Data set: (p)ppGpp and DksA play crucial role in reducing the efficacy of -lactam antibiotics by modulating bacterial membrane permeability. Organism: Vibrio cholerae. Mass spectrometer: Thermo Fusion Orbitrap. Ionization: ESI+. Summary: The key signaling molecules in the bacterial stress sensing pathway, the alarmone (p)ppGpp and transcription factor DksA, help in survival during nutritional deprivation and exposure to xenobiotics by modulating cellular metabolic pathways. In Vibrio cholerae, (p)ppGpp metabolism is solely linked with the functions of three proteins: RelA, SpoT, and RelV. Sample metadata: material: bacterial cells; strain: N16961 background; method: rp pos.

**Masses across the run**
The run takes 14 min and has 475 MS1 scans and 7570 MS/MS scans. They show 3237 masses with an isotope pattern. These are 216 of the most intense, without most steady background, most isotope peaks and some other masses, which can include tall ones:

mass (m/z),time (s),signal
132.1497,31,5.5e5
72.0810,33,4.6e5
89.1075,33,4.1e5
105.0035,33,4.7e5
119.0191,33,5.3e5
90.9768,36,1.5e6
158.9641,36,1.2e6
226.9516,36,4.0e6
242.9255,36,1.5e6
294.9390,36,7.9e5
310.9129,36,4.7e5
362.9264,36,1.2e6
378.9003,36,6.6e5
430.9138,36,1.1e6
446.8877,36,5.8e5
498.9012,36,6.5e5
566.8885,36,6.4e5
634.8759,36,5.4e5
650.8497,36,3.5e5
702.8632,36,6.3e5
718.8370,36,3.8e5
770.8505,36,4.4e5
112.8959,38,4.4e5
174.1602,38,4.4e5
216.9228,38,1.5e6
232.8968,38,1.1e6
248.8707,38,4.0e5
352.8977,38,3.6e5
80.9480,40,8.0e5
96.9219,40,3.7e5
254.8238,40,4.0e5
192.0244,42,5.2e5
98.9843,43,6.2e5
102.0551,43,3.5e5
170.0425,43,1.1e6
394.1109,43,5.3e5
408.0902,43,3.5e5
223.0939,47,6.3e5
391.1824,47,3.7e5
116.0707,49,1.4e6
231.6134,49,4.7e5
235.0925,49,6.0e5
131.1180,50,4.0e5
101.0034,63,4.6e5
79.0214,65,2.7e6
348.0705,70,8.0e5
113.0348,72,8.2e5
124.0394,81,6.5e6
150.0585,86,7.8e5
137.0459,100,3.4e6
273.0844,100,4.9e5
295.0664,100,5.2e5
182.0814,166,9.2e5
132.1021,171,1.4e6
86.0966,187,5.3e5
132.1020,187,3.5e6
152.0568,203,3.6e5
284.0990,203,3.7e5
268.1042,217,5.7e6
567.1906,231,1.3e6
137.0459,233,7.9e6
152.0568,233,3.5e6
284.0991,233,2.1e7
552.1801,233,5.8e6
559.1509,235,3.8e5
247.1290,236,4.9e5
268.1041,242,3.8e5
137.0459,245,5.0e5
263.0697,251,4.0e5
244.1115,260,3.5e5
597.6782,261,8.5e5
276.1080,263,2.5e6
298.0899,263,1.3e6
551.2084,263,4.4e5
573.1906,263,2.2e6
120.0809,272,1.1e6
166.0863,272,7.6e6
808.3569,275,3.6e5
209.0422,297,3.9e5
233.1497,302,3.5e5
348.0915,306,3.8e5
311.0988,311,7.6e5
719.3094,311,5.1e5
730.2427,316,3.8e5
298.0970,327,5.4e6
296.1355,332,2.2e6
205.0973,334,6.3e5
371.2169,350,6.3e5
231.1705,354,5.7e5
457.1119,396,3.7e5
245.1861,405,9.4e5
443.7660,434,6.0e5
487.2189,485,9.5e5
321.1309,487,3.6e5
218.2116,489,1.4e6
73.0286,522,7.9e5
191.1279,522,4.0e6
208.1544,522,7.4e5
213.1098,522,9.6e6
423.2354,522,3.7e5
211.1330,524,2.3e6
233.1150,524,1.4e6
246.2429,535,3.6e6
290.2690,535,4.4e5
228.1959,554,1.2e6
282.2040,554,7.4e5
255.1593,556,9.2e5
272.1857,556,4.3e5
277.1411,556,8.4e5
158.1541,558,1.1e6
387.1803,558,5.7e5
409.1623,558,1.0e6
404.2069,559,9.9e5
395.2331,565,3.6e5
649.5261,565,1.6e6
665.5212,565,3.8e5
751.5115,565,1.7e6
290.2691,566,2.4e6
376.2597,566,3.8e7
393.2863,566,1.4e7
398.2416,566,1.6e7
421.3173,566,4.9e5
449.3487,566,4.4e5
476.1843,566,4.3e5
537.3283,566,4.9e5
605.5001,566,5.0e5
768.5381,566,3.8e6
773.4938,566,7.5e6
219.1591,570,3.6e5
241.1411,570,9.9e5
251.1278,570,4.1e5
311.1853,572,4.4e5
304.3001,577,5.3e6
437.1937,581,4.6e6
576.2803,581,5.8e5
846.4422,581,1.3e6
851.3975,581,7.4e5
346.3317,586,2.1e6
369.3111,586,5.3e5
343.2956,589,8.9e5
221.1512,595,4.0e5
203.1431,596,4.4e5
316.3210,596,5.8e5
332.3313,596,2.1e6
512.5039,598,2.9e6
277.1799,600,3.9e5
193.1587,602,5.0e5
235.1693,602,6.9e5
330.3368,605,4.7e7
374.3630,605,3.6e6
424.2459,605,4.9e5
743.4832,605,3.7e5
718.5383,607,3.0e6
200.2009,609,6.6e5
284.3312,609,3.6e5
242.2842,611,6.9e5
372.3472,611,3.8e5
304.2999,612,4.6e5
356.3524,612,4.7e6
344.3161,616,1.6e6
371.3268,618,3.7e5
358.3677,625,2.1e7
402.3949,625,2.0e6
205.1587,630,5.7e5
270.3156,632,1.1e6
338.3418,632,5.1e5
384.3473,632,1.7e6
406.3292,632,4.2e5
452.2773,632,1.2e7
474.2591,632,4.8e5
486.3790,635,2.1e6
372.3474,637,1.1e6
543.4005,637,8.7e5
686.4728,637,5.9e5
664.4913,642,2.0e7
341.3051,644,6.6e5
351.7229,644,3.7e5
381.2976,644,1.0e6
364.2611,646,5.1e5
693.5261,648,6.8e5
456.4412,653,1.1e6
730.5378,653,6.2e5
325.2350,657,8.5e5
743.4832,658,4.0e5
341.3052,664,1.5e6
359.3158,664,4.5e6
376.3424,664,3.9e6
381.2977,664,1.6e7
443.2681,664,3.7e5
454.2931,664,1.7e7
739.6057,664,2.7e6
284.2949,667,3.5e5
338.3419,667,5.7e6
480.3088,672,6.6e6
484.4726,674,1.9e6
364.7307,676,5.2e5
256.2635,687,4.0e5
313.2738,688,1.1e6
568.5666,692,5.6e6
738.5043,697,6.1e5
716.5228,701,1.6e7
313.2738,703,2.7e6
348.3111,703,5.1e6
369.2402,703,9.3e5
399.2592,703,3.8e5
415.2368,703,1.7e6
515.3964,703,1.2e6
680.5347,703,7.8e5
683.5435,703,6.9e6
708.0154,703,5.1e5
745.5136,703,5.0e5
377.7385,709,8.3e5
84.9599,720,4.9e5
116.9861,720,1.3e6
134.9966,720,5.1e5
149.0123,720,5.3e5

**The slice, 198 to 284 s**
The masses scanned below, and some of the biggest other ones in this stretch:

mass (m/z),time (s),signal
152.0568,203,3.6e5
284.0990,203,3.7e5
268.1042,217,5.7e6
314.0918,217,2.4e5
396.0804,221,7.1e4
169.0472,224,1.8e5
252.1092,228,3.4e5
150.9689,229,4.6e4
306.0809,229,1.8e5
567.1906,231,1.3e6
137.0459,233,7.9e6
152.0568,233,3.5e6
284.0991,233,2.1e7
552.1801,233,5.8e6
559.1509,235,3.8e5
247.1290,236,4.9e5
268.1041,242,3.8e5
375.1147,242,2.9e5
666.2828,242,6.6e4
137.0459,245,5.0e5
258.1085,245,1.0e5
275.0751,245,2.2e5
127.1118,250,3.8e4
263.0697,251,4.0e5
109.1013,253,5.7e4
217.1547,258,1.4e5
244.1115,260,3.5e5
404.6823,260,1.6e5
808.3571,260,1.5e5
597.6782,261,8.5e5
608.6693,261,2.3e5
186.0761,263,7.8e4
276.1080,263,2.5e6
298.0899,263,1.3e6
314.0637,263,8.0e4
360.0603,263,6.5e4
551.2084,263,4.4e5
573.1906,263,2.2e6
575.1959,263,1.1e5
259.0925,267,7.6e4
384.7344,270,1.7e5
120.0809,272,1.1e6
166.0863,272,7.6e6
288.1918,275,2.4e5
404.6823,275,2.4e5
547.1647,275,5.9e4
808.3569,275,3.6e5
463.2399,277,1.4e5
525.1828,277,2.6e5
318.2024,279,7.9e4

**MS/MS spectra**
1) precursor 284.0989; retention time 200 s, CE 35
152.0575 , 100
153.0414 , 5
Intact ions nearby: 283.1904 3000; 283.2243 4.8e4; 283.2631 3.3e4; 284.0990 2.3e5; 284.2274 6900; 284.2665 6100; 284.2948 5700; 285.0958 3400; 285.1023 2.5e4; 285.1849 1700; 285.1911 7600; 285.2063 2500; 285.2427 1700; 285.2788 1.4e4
Level 2: Guanosine | C10H13N5O5 | [M+H]+ | Nc1nc(=O)c2ncn(C3OC(CO)C(O)C3O)c2[nH]1.
Peaks: 152.0575 C5H6N5O+ protonated guanine; 153.0414 C5H5N4O2+

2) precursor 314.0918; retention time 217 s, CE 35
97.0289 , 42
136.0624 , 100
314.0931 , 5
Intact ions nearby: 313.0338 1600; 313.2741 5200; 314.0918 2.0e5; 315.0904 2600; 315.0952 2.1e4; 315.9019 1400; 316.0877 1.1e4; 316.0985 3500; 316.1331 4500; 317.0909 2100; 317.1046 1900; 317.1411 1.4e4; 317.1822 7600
Neutral formula C11H15N5O4S ([M+H]+); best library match 5'-Deoxy-5'-(methylsulfinyl)adenosine, SMILES CS(=O)CC1OC(n2cnc3c(N)ncnc32)C(O)C1O. A positional isomer or stereoisomer could give the same spectrum.
Peaks: 97.0289 C5H5O2+; 136.0624 C5H6N5+ protonated adenine; 314.0931 C11H16N5O4S+ precursor

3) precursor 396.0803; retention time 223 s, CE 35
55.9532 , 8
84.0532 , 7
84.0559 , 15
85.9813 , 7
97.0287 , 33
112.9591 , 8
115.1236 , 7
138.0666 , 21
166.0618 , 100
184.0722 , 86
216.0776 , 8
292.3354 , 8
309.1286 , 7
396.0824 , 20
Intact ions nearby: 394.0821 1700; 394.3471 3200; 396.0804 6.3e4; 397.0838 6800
Formula C12H18N3O10P ([M+H]+), rings plus double bonds: 6. No structure assigned.
Peaks: 84.0559 C3H6N3+; 97.0287 C5H5O2+; 115.1236 C6H15N2+; 138.0666 C6H8N3O+; 166.0618 C7H8N3O2+; 216.0776 C11H10N3O2+; 396.0824 C12H19N3O10P+ precursor

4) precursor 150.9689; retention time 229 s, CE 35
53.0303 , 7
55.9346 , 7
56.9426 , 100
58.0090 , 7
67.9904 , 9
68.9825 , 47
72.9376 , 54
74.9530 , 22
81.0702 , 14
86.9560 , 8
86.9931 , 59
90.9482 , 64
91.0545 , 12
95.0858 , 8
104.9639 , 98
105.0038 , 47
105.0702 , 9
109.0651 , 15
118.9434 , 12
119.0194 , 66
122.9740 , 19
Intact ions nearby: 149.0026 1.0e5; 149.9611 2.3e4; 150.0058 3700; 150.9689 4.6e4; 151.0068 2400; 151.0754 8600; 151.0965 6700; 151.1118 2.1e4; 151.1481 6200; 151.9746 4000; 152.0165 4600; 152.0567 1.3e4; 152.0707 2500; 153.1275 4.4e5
Likely iron adduct ion: FeC2H7O4+. Confidence 0.97. The spectrum may be mixed.

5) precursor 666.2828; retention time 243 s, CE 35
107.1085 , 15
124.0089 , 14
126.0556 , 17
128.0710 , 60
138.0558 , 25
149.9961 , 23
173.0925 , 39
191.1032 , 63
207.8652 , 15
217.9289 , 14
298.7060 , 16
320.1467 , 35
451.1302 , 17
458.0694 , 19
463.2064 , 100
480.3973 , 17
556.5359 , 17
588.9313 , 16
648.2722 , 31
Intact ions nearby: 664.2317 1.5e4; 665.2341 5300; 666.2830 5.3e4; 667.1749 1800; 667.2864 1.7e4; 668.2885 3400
Tentatively CC(=O)NC1C(O)OC(CO)C(O)C1OC(C)C(=O)NC(C)C(=O)NC(CCC(=O)NC(CCCC(N)C(=O)O)C(=O)O)C(=O)O or a related isomer (C26H43N5O15, [M+H]+). Confidence 0.52.
Peaks: 126.0556 C6H8NO2+; 128.0710 C6H10NO2+; 138.0558 C7H8NO2+; 173.0925 C7H13N2O3+; 191.1032 C7H15N2O4+; 320.1467 C12H22N3O7+; 463.2064 C18H31N4O10+
Candidates for C26H43N5O15 [M+H]+, with the chance of each: CC(=O)NC1C(O)OC(CO)C(O)C1OC(C)C(=O)NC(C)C(=O)NC(CCC(=O)NC(CCCC(N)C(=O)O)C(=O)O)C(=O)O (43%); CC(=O)NC(C=O)C(OC(C)C(=O)NC(C)C(=O)NC(CCC(=O)NC(CCCC(N)C(=O)O)C(=O)O)C(=O)O)C(O)C(O)CO (14%); CC(=O)NC1C(O)OC(CO)C(OC(C)C(=O)NC(C)C(=O)NC(CCC(=O)NC(CCCC(N)C(=O)O)C(=O)O)C(=O)O)C1O (4%); none of these (39%)

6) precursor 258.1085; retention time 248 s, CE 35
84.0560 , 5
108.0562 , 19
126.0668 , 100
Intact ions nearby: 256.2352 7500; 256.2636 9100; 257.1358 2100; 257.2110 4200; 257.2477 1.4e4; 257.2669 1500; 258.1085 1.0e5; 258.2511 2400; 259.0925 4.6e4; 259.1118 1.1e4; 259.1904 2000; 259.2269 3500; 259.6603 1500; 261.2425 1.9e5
Ion C10H16N3O5+, likely [M+H]+ of C10H15N3O5; structure open. Confidence 0.98.
Peaks: 84.0560 C3H6N3+; 108.0562 C5H6N3+; 126.0668 C5H8N3O+
Candidates for C10H15N3O5 [M+H]+, with the chance of each: CC(=O)c1ncn(C2OC(CO)C(O)C2O)c1N (in silico) (15%); CC(=O)c1c[nH]c(=N)n1C1OC(CO)C(O)C1O (in silico) (3%); none of these (82%)

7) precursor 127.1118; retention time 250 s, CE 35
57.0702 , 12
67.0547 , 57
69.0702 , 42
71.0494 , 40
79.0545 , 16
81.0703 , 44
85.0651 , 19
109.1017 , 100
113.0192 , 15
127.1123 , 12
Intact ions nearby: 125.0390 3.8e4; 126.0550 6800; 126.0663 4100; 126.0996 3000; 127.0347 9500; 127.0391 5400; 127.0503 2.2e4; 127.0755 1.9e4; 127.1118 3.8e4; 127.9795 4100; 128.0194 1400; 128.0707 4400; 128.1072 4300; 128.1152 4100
Ion C8H15O+, likely [M+H]+ of C8H14O; structure open. Confidence 0.84. The spectrum may be mixed.
Peaks: 57.0702 C4H9+ (C4H6O lost); 67.0547 C5H7+ (C3H8O lost); 69.0702 C5H9+ (C3H6O lost); 71.0494 C4H7O+ (C4H8 lost); 79.0545 C6H7+; 81.0703 C6H9+ (C2H6O lost); 85.0651 C5H9O+ (C3H6 lost); 109.1017 C8H13+ (H2O lost); 127.1123 C8H15O+ precursor

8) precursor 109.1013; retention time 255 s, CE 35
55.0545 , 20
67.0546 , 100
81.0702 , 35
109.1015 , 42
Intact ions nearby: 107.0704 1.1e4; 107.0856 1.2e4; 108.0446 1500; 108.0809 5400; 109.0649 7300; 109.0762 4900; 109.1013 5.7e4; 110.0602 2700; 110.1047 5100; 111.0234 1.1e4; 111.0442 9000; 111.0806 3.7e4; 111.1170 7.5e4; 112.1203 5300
The ion is C8H13+. Possibly formed in the source. Confidence 1.00.
Peaks: 55.0545 C4H7+ (C4H6 lost); 67.0546 C5H7+ (C3H6 lost); 81.0702 C6H9+ (C2H4 lost); 109.1015 C8H13+ precursor

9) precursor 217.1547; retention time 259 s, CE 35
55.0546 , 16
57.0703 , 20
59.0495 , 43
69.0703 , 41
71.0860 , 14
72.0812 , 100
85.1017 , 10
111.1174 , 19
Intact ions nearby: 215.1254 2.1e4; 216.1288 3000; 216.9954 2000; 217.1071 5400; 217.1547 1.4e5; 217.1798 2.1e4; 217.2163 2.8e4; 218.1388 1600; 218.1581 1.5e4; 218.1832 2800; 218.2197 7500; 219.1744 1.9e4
Ion C10H21N2O3+, likely [M+H]+ of C10H20N2O3; structure open. Confidence 0.96. Class: Carboxylic acids and derivatives.
Peaks: 55.0546 C4H7+; 57.0703 C4H9+; 59.0495 C3H7O+; 69.0703 C5H9+; 71.0860 C5H11+; 72.0812 C4H10N+; 85.1017 C6H13+; 111.1174 C8H15+

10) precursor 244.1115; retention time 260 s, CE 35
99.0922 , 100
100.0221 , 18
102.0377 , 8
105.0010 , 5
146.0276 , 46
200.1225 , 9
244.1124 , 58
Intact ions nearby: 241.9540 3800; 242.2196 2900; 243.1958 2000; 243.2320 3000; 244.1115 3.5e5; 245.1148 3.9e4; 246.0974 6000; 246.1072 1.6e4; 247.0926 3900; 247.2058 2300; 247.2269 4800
Ion formula probably C10H18N3O2S+. Confidence 0.81.
Peaks: 99.0922 C5H11N2+; 100.0221 C4H6NS+; 102.0377 C4H8NS+; 105.0010 C3H5O2S+; 146.0276 C5H8NO2S+ (C5H10N2 lost); 200.1225 C9H18N3S+ (CO2 lost); 244.1124 C10H18N3O2S+ precursor

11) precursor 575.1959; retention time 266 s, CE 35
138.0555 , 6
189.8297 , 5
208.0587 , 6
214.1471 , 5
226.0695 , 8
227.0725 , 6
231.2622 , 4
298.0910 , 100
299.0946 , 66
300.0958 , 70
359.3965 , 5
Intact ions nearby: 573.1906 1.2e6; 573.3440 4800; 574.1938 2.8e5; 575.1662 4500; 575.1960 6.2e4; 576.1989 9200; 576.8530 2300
Candidate ion formulas, none certain: C19H36N4O14P+, score 0.52. Under C19H36N4O14P+: assigned product ions: 299.0946 C18H11N4O+, 138.0555 C7H8NO2+.

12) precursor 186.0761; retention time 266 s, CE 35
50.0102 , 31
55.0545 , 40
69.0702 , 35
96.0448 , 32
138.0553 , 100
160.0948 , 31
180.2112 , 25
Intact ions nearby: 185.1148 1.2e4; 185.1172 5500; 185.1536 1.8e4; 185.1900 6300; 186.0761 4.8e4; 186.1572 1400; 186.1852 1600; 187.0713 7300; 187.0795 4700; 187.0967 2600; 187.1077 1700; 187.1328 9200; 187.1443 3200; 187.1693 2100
The ion is C8H12NO4+. Confidence 0.99.
Peaks: 55.0545 C4H7+; 69.0702 C5H9+; 96.0448 C5H6NO+ (C3H6O3 lost); 138.0553 C7H8NO2+ (CH4O2 lost)

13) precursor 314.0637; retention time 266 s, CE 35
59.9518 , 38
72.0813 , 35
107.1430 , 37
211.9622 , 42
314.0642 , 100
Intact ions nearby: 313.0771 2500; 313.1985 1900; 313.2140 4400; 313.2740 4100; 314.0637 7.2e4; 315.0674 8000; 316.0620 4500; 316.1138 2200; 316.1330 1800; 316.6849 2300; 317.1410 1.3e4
Ion formula probably C11H17KNO7+. Another ion of the same compound would help confirm this.

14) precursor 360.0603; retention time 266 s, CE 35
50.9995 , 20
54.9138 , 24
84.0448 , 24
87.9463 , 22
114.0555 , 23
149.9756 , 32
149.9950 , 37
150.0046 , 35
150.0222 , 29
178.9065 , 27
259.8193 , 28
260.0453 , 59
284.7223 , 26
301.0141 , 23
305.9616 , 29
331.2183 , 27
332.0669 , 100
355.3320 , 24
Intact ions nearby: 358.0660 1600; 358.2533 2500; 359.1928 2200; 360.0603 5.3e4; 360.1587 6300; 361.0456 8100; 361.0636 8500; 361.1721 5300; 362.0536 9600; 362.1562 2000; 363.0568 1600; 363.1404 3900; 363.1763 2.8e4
Mass differences fit CO to 332.0669. Small ions: 114.0555 C5H8NO2+, 84.0448 C4H6NO+. Often a marker: 84.0448 (glutamate or glutamine fragment); isomers are possible.

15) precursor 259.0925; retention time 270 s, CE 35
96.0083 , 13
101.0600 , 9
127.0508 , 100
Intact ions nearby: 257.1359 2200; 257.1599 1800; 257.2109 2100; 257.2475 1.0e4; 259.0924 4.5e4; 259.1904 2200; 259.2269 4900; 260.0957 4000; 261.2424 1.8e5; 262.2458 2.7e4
The ion is C10H15N2O6+. Confidence 1.00.
Peaks: 96.0083 C4H2NO2+; 101.0600 C5H9O2+; 127.0508 C5H7N2O2+
Candidates for C10H14N2O6 [M+H]+, with the chance of each: 5-Methyluridine, Cc1cn(C2OC(CO)C(O)C2O)c(=O)[nH]c1=O (7%); 3-Methyluridine, Cn1c(=O)ccn(C2OC(CO)C(O)C2O)c1=O (4%); none of these (89%)

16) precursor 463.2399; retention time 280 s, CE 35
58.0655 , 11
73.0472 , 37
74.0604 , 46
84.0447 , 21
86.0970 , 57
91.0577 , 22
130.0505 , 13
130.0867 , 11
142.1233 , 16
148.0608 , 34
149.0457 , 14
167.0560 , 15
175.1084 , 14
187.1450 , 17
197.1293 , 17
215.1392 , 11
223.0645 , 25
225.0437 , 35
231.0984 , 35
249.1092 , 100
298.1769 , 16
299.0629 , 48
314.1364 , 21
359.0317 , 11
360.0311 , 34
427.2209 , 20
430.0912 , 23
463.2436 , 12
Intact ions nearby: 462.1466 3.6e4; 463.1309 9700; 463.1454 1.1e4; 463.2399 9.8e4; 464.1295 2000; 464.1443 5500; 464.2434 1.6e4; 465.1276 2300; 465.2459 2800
Ion C19H35N4O9+, likely [M+H]+ of C19H34N4O9; structure open. Confidence 0.97.
Peaks: 58.0655 C3H8N+; 74.0604 C3H8NO+; 84.0447 C4H6NO+; 86.0970 C5H12N+; 130.0505 C5H8NO3+; 130.0867 C6H12NO2+; 142.1233 C8H16NO+; 148.0608 C5H10NO4+; 167.0560 C5H11O6+; 175.1084 C7H15N2O3+; 187.1450 C9H19N2O2+; 197.1293 C10H17N2O2+; 215.1392 C10H19N2O3+; 223.0645 C14H9NO2+•; 225.0437 C13H7NO3+•; 231.0984 C9H15N2O5+; 249.1092 C9H17N2O6+; 298.1769 C14H24N3O4+; 314.1364 C13H20N3O6+; 427.2209 C19H31N4O7+ (2 H2O lost); 463.2436 C19H35N4O9+ precursor

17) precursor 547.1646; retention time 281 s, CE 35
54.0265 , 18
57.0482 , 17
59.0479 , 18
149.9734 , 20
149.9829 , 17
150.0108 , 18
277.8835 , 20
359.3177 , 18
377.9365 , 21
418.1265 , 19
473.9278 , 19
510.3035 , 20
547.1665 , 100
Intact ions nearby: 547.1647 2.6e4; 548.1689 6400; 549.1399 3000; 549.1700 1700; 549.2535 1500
The ion is C22H28N4NaO11+. Another ion of the same compound would help confirm this.

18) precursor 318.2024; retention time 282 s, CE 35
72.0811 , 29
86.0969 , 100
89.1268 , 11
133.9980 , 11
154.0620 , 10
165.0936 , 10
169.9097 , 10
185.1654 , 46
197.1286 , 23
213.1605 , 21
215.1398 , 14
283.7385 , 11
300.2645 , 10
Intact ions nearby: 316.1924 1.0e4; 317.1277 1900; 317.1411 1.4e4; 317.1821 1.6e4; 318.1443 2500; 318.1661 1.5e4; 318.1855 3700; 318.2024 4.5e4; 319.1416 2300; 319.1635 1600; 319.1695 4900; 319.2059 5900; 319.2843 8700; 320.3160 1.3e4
Ion C14H28N3O5+, likely [M+H]+ of C14H27N3O5; structure open. Confidence 0.93.
Peaks: 72.0811 C4H10N+; 86.0969 C5H12N+; 154.0620 C6H8N3O2+; 185.1654 C10H21N2O+; 197.1286 C10H17N2O2+; 213.1605 C11H21N2O2+; 215.1398 C10H19N2O3+
Candidates for C14H27N3O5 [M+H]+, with the chance of each: Val-Ile-Ser, CCC(C)C(NC(=O)C(N)C(C)C)C(=O)NC(CO)C(=O)O (13%); Val-Leu-Ser, CC(C)CC(NC(=O)C(N)C(C)C)C(=O)NC(CO)C(=O)O (6%); Ile-Val-Ser, CCC(C)C(N)C(=O)NC(C(=O)NC(CO)C(=O)O)C(C)C (6%); Leu-Val-Ser, CC(C)CC(N)C(=O)NC(C(=O)NC(CO)C(=O)O)C(C)C (3%); none of these (72%)

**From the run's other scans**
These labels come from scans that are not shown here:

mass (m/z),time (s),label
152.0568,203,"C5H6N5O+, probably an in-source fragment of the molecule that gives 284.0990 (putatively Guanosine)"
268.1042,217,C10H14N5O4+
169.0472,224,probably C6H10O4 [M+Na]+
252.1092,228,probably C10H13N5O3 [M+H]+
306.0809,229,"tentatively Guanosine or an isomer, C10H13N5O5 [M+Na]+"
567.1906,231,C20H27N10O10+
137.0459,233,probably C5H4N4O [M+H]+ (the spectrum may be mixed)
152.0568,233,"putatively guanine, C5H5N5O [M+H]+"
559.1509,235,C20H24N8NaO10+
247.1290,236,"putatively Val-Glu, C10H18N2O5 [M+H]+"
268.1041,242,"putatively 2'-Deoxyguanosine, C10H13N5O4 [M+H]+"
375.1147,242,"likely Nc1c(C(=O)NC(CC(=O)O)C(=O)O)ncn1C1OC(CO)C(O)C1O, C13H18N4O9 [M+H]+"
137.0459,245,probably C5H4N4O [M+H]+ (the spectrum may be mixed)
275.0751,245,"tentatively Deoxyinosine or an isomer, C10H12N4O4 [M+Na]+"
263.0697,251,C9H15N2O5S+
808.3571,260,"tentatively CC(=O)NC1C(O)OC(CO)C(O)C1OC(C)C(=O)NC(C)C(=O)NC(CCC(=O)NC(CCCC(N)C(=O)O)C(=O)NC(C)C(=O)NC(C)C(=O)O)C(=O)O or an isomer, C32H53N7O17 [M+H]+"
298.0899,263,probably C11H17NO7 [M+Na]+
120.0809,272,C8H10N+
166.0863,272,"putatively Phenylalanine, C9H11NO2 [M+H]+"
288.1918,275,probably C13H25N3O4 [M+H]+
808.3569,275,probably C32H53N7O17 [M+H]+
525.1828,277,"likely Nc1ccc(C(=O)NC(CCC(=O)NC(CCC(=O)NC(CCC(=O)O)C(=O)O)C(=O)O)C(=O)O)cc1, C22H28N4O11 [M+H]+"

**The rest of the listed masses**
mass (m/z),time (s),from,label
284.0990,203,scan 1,"putatively Guanosine, C10H13N5O5 [M+H]+"
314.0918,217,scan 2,"putatively 5'-Deoxy-5'-(methylsulfinyl)adenosine, C11H15N5O4S [M+H]+"
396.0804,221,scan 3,probably C12H18N3O10P [M+H]+
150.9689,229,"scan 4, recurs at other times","probably an iron adduct ion (perhaps background, or a peak's tail)"
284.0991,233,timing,probably [M+H]+ of the molecule that gives 306.0809 (tentatively Guanosine or an isomer)
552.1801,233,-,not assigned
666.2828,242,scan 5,"tentatively CC(=O)NC1C(O)OC(CO)C(O)C1OC(C)C(=O)NC(C)C(=O)NC(CCC(=O)NC(CCCC(N)C(=O)O)C(=O)O)C(=O)O or an isomer, C26H43N5O15 [M+H]+"
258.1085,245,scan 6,probably C10H15N3O5 [M+H]+
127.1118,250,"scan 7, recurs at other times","probably C8H14O [M+H]+ (the spectrum may be mixed) (perhaps background, or a peak's tail)"
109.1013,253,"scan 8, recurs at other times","C8H13+ (perhaps background, or a peak's tail)"
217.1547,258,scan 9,probably C10H20N2O3 [M+H]+
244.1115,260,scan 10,tentatively C10H18N3O2S+
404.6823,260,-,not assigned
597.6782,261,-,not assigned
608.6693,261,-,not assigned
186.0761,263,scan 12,C8H12NO4+
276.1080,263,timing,probably [M+H]+ of the molecule that gives 298.0899 (C11H17NO7)
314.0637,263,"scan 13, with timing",probably [M+K]+ of the molecule that gives 298.0899 (C11H17NO7)
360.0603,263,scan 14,not assigned
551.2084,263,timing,probably [2M+H]+ of the molecule that gives 298.0899 (C11H17NO7)
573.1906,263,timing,probably [2M+Na]+ of the molecule that gives 298.0899 (C11H17NO7)
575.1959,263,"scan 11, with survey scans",probably an isotope peak of 573.1906
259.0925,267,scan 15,C10H15N2O6+
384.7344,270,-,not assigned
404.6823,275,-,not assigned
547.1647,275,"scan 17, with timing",probably [M+Na]+ of the molecule that gives 525.1828 (C22H28N4O11)
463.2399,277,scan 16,probably C19H34N4O9 [M+H]+
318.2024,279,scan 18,probably C14H27N3O5 [M+H]+

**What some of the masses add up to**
- At 203 s, 2 masses probably come from one molecule, putatively Guanosine (C10H13N5O5): 284.0990 [M+H]+ and 152.0568 fragment.
- At 229 s, 2 masses probably come from one molecule, tentatively Guanosine or an isomer (C10H13N5O5): 306.0809 [M+Na]+ and 284.0991 [M+H]+.
- At 263 s, 5 masses probably come from one molecule, C11H17NO7: 298.0899 [M+Na]+, 276.1080 [M+H]+, 314.0637 [M+K]+, 551.2084 [2M+H]+ and 573.1906 [2M+Na]+.
- At 277 s, 2 masses probably come from one molecule, likely Nc1ccc(C(=O)NC(CCC(=O)NC(CCC(=O)NC(CCC(=O)O)C(=O)O)C(=O)O)C(=O)O)cc1 (C22H28N4O11): 525.1828 [M+H]+ and 547.1647 [M+Na]+.